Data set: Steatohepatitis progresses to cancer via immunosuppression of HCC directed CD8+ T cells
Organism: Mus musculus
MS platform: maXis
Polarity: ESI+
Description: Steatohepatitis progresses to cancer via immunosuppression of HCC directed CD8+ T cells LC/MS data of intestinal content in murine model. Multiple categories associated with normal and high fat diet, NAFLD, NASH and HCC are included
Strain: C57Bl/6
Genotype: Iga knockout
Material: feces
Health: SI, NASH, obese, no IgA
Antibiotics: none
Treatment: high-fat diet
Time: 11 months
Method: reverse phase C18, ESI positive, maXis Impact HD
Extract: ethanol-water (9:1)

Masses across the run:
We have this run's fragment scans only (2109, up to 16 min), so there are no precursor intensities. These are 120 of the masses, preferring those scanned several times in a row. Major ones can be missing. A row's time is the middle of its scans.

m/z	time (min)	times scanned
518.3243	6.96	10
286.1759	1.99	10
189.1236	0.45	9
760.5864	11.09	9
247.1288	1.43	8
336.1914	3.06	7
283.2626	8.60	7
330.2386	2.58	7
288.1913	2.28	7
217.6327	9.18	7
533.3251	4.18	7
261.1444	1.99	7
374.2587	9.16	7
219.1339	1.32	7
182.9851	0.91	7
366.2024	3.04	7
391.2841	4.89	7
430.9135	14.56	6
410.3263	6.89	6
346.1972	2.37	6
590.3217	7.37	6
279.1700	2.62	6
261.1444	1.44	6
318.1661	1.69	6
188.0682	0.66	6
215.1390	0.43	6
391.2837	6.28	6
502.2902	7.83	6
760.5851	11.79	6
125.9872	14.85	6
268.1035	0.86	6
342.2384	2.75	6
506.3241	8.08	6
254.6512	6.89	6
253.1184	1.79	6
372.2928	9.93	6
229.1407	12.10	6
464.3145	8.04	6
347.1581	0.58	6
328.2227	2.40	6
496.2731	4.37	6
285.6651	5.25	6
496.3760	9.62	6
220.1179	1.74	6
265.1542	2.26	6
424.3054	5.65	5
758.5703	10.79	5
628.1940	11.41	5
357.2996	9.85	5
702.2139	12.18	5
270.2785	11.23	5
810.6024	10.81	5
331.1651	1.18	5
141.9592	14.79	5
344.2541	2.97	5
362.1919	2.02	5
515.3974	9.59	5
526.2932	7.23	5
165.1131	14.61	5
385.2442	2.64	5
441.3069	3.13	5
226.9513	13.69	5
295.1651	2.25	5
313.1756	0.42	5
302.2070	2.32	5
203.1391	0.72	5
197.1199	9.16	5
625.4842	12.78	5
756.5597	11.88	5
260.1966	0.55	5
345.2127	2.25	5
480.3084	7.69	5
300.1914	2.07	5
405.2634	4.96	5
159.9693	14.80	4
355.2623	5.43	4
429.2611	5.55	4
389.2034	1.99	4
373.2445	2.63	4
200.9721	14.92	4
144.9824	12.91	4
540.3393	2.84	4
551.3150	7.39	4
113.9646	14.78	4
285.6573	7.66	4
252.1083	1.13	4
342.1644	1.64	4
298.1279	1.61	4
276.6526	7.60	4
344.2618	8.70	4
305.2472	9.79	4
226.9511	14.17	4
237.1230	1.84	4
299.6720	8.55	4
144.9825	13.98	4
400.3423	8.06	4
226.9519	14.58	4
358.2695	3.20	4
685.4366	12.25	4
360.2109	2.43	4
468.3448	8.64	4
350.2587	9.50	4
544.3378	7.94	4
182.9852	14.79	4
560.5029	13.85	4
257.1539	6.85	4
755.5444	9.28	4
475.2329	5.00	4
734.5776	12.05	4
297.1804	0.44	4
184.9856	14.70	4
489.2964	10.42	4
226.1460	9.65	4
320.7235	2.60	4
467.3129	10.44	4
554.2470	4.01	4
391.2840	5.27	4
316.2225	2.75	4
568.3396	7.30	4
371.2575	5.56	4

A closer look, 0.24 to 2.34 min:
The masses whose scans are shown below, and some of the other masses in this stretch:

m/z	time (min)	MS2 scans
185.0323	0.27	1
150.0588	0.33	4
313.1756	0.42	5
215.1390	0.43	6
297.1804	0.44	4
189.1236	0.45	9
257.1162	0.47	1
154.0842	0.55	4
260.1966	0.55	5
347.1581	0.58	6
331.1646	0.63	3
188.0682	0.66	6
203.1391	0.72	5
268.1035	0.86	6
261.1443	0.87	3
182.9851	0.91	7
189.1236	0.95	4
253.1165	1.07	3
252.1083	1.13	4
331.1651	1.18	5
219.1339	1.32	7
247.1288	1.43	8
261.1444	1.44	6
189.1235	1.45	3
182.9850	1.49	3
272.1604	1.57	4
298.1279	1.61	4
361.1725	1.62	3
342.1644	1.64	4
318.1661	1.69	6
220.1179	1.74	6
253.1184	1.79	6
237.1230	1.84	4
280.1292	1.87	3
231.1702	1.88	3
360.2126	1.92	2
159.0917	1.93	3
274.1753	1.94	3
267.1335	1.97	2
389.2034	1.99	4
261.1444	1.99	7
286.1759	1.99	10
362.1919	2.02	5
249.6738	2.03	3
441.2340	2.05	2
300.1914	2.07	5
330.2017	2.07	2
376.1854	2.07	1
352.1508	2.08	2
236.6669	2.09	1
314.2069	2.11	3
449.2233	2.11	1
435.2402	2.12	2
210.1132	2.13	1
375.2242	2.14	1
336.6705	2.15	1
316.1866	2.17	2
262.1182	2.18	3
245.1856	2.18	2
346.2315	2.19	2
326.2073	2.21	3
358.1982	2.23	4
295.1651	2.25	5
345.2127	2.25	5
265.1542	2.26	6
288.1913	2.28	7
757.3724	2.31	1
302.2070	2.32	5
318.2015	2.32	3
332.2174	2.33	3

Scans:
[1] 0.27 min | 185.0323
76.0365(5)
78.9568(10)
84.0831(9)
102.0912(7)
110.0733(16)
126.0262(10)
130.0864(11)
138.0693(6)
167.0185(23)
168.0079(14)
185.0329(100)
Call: Ion formula probably C5H10KN2O3+. This ion alone may not settle the call.

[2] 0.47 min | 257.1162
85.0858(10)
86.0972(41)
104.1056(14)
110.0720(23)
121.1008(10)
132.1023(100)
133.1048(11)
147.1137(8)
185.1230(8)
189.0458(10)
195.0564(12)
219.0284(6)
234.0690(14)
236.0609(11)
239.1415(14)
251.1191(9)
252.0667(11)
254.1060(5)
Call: Small ions: 147.1137 C6H15N2O2+, 86.0972 C5H12N+. Tentative formulas, best first: C10H18N4O2P+ 0.08.

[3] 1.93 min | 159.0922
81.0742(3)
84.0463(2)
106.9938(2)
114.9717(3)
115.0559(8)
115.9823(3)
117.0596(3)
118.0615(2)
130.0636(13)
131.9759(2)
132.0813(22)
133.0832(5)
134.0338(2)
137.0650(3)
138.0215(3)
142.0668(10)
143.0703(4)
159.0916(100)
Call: Ion formula C10H11N2+; adduct and structure open. This scan alone may not settle the call.

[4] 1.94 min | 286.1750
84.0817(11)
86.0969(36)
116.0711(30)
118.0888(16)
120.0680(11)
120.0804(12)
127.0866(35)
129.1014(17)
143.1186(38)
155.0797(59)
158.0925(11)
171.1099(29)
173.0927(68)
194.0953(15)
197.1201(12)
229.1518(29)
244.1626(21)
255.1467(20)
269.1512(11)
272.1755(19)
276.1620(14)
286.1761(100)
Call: C13H24N3O4+; most likely C13H23N3O4 as [M+H]+. No structure assigned.

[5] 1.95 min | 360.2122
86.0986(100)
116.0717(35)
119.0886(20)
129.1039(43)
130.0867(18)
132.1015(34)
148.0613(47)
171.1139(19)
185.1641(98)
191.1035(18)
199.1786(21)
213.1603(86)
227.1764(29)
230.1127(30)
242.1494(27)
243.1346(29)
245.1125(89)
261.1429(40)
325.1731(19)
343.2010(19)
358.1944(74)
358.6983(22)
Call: Small ions: 116.0717 C5H10NO2+.

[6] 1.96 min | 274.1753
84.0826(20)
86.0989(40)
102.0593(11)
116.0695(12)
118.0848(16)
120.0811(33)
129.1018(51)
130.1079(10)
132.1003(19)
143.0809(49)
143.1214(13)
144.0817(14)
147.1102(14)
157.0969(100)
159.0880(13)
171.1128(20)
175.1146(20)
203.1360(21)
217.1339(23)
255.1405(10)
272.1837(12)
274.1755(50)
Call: Ion formula probably C12H24N3O4+. This scan alone may not settle the call.

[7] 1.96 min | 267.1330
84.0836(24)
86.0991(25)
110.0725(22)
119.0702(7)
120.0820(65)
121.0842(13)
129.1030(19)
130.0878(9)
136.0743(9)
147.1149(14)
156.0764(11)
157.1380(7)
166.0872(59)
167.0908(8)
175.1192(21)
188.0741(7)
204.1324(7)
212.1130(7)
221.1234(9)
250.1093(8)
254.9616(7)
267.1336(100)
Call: Ion formula probably C13H19N2O4+. Class: Carboxylic acids and derivatives.
Candidates for C13H18N2O4 [M+H]+, with the chance of each: H-Thr-Phe-OH, CC(O)C(N)C(=O)NC(Cc1ccccc1)C(=O)O (10%); not listed (90%)
Peaks: m/z 119.0702 C5H11O3+; m/z 120.0820 C8H10N+; m/z 129.1030 C6H13N2O+; m/z 166.0872 C9H12NO2+; m/z 250.1093 C13H16NO4+ loss of NH3; m/z 267.1336 precursor

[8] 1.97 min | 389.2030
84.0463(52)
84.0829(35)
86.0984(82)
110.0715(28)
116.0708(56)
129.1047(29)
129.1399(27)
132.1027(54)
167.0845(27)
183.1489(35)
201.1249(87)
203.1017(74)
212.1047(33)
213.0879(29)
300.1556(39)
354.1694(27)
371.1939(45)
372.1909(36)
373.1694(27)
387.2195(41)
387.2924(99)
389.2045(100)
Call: Ion formula C16H29N4O7+; adduct and structure open. This scan alone may not settle the call.

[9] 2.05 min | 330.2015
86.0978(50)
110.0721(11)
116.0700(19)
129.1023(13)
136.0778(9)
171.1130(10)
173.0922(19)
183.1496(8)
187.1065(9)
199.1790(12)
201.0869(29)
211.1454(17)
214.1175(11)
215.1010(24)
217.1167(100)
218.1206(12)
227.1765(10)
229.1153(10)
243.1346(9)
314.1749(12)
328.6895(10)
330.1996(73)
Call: Small ions: 173.0922 C7H13N2O3+.

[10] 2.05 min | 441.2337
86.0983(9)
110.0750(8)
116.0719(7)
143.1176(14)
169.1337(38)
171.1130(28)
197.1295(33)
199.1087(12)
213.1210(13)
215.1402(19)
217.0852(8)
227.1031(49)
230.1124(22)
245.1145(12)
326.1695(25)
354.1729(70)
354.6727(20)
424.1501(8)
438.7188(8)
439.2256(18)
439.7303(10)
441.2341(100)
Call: C20H33N4O7+; most likely C20H32N4O7 as [M+H]+. No structure assigned. This scan alone may not settle the call.
Peaks: m/z 116.0719 C5H10NO2+; m/z 143.1176 C7H15N2O+; m/z 169.1337 C9H17N2O+; m/z 171.1130 C8H15N2O2+; m/z 197.1295 C10H17N2O2+; m/z 199.1087 C9H15N2O3+; m/z 213.1210 C5H17N4O5+; m/z 215.1402 C10H19N2O3+; m/z 217.0852 C11H11N3O2+•; m/z 227.1031 C10H15N2O4+; m/z 245.1145 C10H17N2O5+; m/z 441.2341 precursor

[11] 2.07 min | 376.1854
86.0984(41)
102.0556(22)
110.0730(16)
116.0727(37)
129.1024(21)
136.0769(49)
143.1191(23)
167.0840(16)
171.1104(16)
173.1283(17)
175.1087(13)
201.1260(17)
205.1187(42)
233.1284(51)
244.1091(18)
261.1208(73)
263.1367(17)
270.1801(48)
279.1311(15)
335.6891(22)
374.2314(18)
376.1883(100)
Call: Ion formula probably C19H26N3O5+. This scan alone may not settle the call.

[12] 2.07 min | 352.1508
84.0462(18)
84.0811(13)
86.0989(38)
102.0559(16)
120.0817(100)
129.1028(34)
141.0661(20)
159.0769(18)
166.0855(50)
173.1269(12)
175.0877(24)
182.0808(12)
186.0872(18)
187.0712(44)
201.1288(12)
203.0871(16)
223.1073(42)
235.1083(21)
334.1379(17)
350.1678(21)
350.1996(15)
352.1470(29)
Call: C16H22N3O6+; most likely C16H21N3O6 as [M+H]+. No structure assigned.
Candidates for C16H21N3O6 [M+H]+, with the chance of each: Glu-Gly-Phe, NC(CCC(=O)O)C(=O)NCC(=O)NC(Cc1ccccc1)C(=O)O (19%); Ala-Asp-Phe, CC(N)C(=O)NC(CC(=O)O)C(=O)NC(Cc1ccccc1)C(=O)O (5%); CC(C(=O)O)C(N)C(=O)NCC(=O)NC(Cc1ccccc1)C(=O)O (in silico) (3%); not listed (73%)
Peaks: m/z 84.0811 C5H10N+; m/z 102.0559 C4H8NO2+; m/z 120.0817 C8H10N+; m/z 129.1028 C6H13N2O+; m/z 141.0661 C6H9N2O2+; m/z 159.0769 C6H11N2O3+; m/z 175.0877 C10H11N2O+; m/z 186.0872 C7H12N3O3+; m/z 187.0712 C7H11N2O4+; m/z 201.1288 C14H17O+; m/z 235.1083 C12H15N2O3+

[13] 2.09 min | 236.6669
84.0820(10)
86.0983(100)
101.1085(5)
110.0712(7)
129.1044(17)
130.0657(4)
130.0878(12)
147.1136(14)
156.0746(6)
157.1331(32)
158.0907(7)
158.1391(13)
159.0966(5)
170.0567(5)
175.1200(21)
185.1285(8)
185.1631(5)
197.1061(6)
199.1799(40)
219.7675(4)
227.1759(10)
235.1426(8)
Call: No annotation.

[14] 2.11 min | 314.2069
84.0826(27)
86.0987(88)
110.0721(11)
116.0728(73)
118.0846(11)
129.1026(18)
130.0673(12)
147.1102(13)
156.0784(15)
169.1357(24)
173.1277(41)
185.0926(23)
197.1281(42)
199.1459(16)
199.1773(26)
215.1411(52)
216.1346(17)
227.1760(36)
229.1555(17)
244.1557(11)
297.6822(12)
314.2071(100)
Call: Ion formula C15H28N3O4+; adduct and structure open. This scan alone may not settle the call.

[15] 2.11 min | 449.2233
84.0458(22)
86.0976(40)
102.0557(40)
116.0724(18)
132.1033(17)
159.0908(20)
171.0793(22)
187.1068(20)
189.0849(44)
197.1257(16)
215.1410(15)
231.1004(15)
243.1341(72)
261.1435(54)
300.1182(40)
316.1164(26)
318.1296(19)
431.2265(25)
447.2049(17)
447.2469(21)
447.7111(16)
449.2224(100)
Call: Small ions: 102.0557 C4H8NO2+, 86.0976 C5H12N+.

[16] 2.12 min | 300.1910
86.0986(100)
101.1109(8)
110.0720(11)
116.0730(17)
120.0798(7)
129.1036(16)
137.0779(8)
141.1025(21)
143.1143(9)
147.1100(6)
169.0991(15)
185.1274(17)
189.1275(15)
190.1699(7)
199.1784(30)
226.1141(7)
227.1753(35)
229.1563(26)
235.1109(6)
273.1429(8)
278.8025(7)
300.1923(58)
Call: Ion formula C14H26N3O4+; adduct and structure open. This scan alone may not settle the call.

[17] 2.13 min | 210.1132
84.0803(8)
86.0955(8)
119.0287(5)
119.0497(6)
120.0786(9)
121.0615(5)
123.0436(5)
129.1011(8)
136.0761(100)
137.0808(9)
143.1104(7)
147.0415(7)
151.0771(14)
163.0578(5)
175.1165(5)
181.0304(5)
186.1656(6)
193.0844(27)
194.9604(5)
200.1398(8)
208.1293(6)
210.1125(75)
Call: [M+H]+ of C11H15NO3, probably Tyrosine ethyl ester, CCOC(=O)C(N)Cc1ccc(O)cc1. Class: Carboxylic acids and derivatives. This scan alone may not settle the call.
Candidates for C11H15NO3 [M+H]+, with the chance of each: Tyrosine ethyl ester, CCOC(=O)C(N)Cc1ccc(O)cc1 (75%); not listed (25%)
Peaks: m/z 84.0803 C5H10N+; m/z 119.0497 C8H7O+ loss of C3H9NO2; m/z 123.0436 C7H7O2+ loss of C4H9NO; m/z 136.0761 C8H10NO+ tyrosine immonium; m/z 210.1125 precursor

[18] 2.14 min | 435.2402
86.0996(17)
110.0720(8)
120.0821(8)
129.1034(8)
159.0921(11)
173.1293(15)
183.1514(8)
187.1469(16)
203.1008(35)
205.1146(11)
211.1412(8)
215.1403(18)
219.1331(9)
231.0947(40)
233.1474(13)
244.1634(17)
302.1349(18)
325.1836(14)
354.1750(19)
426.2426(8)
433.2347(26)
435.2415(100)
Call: Small ions: 173.1293 C8H17N2O2+, 159.0921 C10H11N2+, 129.1034 C6H13N2O+, 120.0821 C8H10N+.

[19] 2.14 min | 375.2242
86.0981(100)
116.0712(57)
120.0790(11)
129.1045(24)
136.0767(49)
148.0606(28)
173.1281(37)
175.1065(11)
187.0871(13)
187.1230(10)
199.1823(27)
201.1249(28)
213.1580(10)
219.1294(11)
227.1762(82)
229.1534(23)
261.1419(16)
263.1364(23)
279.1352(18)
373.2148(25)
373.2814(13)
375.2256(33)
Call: Small ions: 136.0767 C8H10NO+, 116.0712 C5H10NO2+.

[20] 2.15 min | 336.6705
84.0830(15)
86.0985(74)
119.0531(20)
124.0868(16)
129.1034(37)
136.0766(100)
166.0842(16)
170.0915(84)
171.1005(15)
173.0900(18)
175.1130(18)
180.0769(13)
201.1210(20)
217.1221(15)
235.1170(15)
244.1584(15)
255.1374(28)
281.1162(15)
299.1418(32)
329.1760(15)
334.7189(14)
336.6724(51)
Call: Small ions: 136.0766 C8H10NO+, 129.1034 C6H13N2O+, 124.0868 C6H10N3+.

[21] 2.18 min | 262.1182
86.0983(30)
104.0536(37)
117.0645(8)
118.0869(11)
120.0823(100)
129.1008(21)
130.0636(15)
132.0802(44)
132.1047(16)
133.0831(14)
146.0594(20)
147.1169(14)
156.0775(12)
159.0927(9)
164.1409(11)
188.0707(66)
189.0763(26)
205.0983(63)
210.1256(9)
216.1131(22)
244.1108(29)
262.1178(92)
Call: Precursor loses CH2O2 to 216.1131, H3PO4 to 164.1409. Small ions: 159.0927 C10H11N2+, 118.0869 C5H12NO2+.

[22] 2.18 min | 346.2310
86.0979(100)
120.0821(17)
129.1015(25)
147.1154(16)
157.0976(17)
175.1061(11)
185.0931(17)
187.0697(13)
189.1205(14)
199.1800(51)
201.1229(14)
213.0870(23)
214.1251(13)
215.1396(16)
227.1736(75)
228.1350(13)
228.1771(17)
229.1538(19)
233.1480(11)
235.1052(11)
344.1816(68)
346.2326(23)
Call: No annotation.

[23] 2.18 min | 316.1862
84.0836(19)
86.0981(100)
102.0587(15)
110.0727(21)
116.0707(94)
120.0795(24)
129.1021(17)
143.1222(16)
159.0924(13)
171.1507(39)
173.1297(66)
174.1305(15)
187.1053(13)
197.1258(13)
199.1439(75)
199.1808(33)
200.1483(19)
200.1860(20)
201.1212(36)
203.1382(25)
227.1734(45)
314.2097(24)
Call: Ion formula C14H26N3O5+; adduct and structure open. This scan alone may not settle the call.

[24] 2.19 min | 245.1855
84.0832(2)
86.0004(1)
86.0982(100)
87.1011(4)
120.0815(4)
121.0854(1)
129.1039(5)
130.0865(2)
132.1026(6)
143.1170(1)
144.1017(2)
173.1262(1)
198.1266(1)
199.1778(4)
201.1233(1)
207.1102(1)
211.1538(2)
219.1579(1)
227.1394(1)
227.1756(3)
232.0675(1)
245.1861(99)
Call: Ion formula C12H25N2O3+; adduct and structure open. This scan alone may not settle the call. Much of the strong signal is not assigned to this ion.

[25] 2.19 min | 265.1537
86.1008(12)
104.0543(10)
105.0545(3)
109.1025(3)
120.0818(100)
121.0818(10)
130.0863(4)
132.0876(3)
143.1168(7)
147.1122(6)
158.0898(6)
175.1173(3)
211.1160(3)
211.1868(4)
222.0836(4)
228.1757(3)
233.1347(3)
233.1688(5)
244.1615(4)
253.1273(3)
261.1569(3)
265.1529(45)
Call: C14H21N2O3+; most likely C14H20N2O3 as [M+H]+. No structure assigned. Class: Carboxylic acids and derivatives.
Peaks: m/z 120.0818 C8H10N+; m/z 130.0863 C6H12NO2+; m/z 265.1529 precursor

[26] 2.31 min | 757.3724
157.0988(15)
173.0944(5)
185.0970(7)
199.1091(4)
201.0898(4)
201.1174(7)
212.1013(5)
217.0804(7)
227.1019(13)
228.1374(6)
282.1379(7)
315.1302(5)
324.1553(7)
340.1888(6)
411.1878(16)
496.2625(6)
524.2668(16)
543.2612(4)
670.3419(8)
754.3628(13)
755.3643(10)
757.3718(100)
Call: C32H53N8O13+; most likely C32H52N8O13 as [M+H]+. No structure assigned. This scan alone may not settle the call.
Peaks: m/z 185.0970 C13H13O+; m/z 199.1091 C9H15N2O3+; m/z 201.0898 C9H9N6+; m/z 282.1379 C17H18N2O2+•; m/z 496.2625 C19H38N5O10+; m/z 670.3419 C29H48N7O11+ loss of C3H5NO2; m/z 757.3718 precursor

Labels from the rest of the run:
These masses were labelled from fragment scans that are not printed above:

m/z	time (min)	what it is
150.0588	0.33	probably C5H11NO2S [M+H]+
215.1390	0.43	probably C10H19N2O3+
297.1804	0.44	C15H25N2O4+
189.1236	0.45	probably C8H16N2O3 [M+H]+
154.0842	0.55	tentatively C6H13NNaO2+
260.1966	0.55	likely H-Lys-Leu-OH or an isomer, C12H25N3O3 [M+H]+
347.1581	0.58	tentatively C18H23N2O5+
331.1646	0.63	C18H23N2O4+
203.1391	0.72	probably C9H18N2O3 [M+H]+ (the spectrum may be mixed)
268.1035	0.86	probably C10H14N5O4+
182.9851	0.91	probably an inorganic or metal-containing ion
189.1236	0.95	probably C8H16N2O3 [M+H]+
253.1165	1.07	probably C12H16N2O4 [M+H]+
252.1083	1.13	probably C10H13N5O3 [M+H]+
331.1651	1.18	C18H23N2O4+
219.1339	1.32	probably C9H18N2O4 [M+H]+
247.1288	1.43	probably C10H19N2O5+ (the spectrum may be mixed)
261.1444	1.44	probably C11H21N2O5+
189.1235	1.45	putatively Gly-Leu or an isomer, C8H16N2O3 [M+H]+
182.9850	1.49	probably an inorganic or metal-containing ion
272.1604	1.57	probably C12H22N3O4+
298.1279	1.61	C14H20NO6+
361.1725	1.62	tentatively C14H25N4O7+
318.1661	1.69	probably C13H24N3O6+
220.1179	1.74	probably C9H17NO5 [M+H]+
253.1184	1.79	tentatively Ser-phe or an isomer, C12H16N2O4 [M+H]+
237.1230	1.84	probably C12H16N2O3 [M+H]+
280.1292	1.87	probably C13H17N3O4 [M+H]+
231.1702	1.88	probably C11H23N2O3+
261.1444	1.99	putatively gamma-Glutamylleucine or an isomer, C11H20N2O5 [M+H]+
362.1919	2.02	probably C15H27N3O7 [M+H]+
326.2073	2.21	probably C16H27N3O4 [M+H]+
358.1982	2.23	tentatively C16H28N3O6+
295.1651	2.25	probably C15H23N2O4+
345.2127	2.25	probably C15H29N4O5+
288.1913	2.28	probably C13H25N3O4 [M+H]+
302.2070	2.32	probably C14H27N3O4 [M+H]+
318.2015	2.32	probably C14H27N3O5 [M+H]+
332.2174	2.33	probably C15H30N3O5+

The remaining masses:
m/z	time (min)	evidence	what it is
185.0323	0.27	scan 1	tentatively C5H10KN2O3+
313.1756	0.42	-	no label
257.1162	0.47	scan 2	no label
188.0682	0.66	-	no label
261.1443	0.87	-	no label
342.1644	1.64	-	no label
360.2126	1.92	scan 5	no label
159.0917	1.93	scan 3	probably C10H11N2+
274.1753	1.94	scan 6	tentatively C12H24N3O4+
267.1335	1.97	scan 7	tentatively C13H19N2O4+
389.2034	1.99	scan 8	probably C16H29N4O7+
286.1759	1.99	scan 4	probably C13H23N3O4 [M+H]+
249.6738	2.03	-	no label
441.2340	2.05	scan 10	probably C20H32N4O7 [M+H]+
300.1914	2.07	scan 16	probably C14H26N3O4+
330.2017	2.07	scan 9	no label
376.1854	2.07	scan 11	tentatively C19H26N3O5+
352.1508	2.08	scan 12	probably C16H21N3O6 [M+H]+
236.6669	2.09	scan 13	no label
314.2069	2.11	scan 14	probably C15H28N3O4+
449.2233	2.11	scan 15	no label
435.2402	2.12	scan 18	no label
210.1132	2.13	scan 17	likely Tyrosine ethyl ester, C11H15NO3 [M+H]+
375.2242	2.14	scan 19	no label
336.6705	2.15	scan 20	no label
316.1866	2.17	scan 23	probably C14H26N3O5+
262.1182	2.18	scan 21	no label
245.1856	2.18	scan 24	probably C12H25N2O3+ (the spectrum may be mixed)
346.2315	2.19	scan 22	no label
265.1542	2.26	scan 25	probably C14H20N2O3 [M+H]+
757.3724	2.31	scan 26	probably C32H52N8O13 [M+H]+